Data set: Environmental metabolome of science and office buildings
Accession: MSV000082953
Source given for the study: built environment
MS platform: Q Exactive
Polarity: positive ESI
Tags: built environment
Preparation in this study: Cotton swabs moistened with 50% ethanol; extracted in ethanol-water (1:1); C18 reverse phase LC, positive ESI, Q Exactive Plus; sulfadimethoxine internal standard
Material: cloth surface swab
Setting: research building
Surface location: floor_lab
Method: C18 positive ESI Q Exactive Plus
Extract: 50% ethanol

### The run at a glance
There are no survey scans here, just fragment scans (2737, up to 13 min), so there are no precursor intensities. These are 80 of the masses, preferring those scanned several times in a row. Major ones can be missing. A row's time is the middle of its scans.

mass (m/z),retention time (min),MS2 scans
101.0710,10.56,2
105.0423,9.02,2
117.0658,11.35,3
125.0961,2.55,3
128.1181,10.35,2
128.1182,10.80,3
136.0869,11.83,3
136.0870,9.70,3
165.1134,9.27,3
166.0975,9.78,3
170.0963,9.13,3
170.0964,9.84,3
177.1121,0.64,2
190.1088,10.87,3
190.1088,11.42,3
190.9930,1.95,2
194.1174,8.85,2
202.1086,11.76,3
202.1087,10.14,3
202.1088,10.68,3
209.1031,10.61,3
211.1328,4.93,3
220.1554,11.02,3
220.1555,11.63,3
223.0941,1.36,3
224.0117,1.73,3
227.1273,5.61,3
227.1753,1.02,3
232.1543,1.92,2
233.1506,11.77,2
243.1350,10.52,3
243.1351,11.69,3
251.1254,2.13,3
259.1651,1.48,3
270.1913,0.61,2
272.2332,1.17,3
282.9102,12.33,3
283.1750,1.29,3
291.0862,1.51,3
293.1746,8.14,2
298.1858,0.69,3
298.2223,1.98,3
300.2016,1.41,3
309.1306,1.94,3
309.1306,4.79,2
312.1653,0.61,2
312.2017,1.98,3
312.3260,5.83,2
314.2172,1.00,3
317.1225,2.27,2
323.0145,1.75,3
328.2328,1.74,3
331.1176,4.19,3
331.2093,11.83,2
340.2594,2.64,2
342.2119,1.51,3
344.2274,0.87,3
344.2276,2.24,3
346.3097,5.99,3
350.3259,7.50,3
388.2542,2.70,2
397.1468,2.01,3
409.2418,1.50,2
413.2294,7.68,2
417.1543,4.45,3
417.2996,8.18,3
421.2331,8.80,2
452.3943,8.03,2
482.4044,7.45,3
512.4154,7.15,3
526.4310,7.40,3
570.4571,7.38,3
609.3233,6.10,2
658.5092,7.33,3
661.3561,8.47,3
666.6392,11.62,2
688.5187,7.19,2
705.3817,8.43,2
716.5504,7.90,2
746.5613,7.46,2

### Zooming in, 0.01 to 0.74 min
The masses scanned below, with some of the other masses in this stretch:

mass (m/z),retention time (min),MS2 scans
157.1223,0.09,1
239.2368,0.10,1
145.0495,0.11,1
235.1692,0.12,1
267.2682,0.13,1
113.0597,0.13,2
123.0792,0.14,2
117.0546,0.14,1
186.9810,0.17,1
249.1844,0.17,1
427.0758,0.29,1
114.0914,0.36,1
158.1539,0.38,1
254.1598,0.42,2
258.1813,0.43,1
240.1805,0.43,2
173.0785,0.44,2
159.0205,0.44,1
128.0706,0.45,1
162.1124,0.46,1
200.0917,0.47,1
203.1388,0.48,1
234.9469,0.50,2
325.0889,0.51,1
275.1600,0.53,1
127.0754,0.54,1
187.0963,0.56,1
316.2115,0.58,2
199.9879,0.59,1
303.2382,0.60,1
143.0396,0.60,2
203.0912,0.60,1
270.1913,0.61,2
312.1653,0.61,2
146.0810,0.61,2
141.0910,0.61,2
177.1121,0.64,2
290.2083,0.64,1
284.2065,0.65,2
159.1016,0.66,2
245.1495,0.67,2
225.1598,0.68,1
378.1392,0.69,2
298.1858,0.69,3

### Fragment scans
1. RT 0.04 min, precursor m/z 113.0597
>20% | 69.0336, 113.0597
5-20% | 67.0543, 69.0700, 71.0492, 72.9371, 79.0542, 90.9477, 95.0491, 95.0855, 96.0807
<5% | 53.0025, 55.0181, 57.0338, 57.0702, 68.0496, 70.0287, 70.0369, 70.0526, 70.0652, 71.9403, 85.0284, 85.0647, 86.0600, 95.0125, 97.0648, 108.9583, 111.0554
Fragment formulas: 95.0491 C6H7O+, 71.0492 C4H7O+, 69.0336 C4H5O+, 67.0543 C5H7+. The ion is C6H9O2+.
Candidates for C6H10O3 [M+H-H2O]+, with the chance of each: (Hydroxyethyl)methacrylate, C=C(C)C(=O)OCCO: 0.14; none of these: 0.86

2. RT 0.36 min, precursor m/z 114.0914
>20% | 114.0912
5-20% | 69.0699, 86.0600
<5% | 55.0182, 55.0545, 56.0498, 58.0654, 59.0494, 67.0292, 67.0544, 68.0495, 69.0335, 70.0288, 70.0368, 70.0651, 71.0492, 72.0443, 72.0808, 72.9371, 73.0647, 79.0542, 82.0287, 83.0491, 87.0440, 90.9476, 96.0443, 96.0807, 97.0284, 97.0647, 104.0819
The ion is C6H12NO+.

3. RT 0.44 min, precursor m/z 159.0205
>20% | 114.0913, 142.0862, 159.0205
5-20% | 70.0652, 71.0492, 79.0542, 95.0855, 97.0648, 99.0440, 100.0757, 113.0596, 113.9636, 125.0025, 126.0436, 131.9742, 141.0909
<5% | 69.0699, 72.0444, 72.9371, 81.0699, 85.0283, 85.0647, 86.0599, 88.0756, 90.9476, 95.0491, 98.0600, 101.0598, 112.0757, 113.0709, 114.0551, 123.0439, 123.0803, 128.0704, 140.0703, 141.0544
Losses from the precursor: C2H7N to 113.9636, HPO3 to 79.0542. Fragments with one fitting formula: 99.0440 C5H7O2+, 95.0491 C6H7O+, 85.0283 C4H5O2+, 79.0542 C6H7+, 71.0492 C4H7O+. Formula: undetermined. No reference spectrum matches.

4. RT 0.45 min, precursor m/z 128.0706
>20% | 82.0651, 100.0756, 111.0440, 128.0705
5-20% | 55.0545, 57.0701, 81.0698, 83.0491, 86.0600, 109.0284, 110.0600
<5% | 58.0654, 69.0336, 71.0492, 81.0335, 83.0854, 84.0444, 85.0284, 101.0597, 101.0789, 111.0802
Assigned ions: 111.0440 C6H7O2+, 100.0756 C5H10NO+, 86.0600 C4H8NO+, 83.0491 C5H7O+, 82.0651 C5H8N+, 57.0701 C4H9+. The ion is C6H10NO2+.

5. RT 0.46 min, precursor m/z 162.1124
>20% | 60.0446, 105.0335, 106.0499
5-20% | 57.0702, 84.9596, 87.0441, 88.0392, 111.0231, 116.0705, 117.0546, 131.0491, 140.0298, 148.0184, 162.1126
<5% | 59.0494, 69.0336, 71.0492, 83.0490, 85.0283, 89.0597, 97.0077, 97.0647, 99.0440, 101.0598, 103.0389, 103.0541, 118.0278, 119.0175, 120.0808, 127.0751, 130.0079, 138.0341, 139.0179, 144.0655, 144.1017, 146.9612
The ion is C7H16NO3+. Likely class: Carboxylic acids and derivatives.

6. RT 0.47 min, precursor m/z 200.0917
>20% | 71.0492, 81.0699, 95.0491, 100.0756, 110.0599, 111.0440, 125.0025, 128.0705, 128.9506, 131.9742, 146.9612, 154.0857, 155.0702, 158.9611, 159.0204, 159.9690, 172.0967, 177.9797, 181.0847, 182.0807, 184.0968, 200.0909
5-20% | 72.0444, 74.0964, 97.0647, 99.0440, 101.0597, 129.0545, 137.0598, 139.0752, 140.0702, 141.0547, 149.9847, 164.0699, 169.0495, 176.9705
Losses from the precursor: H2O to 182.0807, CO to 172.0967, CH3NO to 155.0702, C5H7NO3 to 71.0492. The ion is C9H14NO4+.

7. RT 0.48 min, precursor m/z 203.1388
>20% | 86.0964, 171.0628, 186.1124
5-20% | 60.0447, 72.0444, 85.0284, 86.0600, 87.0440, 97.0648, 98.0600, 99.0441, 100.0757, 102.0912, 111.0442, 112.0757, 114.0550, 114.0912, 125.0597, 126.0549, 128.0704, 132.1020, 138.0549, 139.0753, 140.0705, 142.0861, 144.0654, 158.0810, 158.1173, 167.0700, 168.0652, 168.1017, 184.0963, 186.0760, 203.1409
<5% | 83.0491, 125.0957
The ion is C9H19N2O3+.

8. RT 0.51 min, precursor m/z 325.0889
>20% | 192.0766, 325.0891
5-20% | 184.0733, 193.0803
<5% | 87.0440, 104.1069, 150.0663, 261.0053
The ion is C13H18NaO8+. This ion alone may not settle the call.

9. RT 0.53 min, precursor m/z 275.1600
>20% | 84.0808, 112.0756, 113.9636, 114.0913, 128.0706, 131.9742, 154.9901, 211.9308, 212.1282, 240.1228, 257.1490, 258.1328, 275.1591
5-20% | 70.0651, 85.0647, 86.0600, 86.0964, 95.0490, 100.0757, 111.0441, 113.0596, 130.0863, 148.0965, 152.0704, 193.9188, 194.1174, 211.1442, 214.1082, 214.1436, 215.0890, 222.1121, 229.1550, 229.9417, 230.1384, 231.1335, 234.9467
Losses from the precursor: NH3 to 258.1328, H2O to 257.1490, H2O + NH3 to 240.1228, CH3NO to 230.1384. Tentative composition C12H23N2O5+.

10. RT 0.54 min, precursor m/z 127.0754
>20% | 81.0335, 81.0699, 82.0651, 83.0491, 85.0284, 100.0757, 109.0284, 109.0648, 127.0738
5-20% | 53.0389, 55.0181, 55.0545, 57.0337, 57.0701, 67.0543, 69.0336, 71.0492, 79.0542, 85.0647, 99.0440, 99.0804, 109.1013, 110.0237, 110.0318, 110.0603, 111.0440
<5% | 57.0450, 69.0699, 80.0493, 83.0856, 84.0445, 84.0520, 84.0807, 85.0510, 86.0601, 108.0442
Losses from the precursor: H2O to 109.0648, C3H6 to 85.0284, CH2O2 to 81.0699, C2H6O to 81.0335. Likely formula C7H10O2 ([M+H]+, ion C7H11O2+).

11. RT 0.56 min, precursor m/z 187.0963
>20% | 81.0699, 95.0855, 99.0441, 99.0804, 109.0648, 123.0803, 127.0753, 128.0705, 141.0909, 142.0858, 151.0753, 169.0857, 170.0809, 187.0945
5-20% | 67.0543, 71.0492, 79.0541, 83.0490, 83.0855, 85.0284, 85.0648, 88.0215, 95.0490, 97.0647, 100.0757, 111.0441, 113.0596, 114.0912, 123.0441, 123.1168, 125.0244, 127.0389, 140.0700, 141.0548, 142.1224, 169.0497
Losses from the precursor: H2O to 169.0857, CH2O2 to 141.0909, C2H4O2 to 127.0753, CH2O2 + H2O to 123.0803. Fragments with one fitting formula: 141.0909 C8H13O2+, 127.0753 C7H11O2+, 123.0803 C8H11O+, 109.0648 C7H9O+, 81.0699 C6H9+. Formula: undetermined. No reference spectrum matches.

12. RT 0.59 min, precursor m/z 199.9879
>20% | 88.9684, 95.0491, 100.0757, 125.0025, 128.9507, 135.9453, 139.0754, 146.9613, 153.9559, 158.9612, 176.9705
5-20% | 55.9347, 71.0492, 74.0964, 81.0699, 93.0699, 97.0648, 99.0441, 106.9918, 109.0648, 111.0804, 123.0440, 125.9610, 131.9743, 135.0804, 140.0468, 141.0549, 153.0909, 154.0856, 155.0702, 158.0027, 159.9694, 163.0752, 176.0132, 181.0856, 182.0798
Probably not a sample metabolite as such: iron adduct ion, FeC5H8N2O3+.

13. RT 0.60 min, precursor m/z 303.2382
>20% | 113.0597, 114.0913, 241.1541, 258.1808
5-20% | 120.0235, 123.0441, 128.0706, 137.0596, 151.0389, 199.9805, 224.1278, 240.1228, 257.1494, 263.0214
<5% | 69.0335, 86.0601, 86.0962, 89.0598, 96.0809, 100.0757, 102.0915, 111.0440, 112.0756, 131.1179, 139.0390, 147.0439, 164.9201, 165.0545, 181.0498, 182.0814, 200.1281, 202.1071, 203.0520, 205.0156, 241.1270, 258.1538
Losses from the precursor: C2H7N to 258.1808. Fragments with one fitting formula: 128.0706 C6H10NO2+, 114.0913 C6H12NO+. Formula: undetermined. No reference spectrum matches.

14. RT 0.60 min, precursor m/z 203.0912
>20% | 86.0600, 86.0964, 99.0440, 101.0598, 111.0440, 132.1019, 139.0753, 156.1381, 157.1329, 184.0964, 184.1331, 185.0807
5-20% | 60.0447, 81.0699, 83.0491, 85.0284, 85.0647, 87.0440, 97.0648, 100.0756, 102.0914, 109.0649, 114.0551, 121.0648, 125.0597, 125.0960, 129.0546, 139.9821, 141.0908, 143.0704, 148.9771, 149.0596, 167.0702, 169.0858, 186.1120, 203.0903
Losses from the precursor: H2O to 185.0807, 2 H2O to 167.0702, 3 H2O to 149.0596, CH2O2 + H2O to 139.0753. Fragments with one fitting formula: 111.0440 C6H7O2+, 101.0598 C5H9O2+, 99.0440 C5H7O2+, 86.0600 C4H8NO+, 60.0447 C2H6NO+. Formula: undetermined. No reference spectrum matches.

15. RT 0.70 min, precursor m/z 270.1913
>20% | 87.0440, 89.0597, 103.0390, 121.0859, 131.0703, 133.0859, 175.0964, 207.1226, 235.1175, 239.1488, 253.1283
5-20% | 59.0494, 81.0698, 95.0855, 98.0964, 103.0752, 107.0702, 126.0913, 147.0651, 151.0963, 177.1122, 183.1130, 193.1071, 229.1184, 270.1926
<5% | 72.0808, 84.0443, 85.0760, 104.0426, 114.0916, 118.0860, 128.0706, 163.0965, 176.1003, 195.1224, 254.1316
Losses from the precursor: CH5N to 239.1488. Tentative composition C11H28NO6+. This ion alone may not settle the call.

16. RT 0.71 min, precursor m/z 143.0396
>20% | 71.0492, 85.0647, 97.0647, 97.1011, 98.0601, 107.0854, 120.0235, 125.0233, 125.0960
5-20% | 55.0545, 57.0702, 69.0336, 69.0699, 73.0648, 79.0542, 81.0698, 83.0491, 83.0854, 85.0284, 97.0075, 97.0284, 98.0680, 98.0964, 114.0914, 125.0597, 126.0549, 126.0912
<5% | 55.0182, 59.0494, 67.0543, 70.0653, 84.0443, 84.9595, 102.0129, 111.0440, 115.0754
Fragments with one fitting formula: 98.0601 C5H8NO+, 97.0647 C6H9O+, 83.0491 C5H7O+, 81.0698 C6H9+, 71.0492 C4H7O+. Formula: undetermined. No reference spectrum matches.

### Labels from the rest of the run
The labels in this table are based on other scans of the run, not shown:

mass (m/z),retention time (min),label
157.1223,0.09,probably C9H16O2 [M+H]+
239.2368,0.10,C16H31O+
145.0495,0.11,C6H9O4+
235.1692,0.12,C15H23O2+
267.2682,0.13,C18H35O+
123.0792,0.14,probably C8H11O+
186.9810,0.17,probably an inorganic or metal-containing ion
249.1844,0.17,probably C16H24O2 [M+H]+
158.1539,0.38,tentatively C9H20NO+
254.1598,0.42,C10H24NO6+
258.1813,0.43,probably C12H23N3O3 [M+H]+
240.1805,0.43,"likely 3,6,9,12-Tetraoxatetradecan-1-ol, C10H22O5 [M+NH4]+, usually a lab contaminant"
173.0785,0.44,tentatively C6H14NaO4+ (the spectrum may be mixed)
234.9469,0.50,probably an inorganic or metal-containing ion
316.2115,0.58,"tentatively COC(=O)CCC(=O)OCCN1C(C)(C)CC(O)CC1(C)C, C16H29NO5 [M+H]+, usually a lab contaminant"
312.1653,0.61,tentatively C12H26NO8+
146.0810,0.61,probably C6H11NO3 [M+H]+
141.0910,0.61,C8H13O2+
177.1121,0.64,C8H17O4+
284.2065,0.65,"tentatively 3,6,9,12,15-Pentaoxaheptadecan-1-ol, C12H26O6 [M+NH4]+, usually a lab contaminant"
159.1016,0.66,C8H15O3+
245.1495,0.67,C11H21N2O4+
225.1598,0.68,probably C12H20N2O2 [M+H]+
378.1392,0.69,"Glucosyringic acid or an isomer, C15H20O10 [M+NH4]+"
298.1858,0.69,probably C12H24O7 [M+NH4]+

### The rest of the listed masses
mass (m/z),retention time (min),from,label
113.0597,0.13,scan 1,C6H9O2+
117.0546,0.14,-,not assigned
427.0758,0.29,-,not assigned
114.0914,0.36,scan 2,C6H12NO+
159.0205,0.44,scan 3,not assigned
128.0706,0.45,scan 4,C6H10NO2+
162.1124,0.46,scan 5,C7H16NO3+
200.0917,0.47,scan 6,C9H14NO4+
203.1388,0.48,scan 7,C9H19N2O3+
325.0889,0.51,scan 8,probably C13H18NaO8+
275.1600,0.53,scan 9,tentatively C12H23N2O5+
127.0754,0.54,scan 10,probably C7H10O2 [M+H]+
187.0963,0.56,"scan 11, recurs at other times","not assigned (perhaps background, or a peak's tail)"
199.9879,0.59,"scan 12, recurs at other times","probably an iron adduct ion (perhaps background, or a peak's tail)"
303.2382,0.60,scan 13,not assigned
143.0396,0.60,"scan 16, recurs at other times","not assigned (perhaps background, or a peak's tail)"
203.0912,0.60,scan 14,not assigned
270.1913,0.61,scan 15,tentatively C11H28NO6+
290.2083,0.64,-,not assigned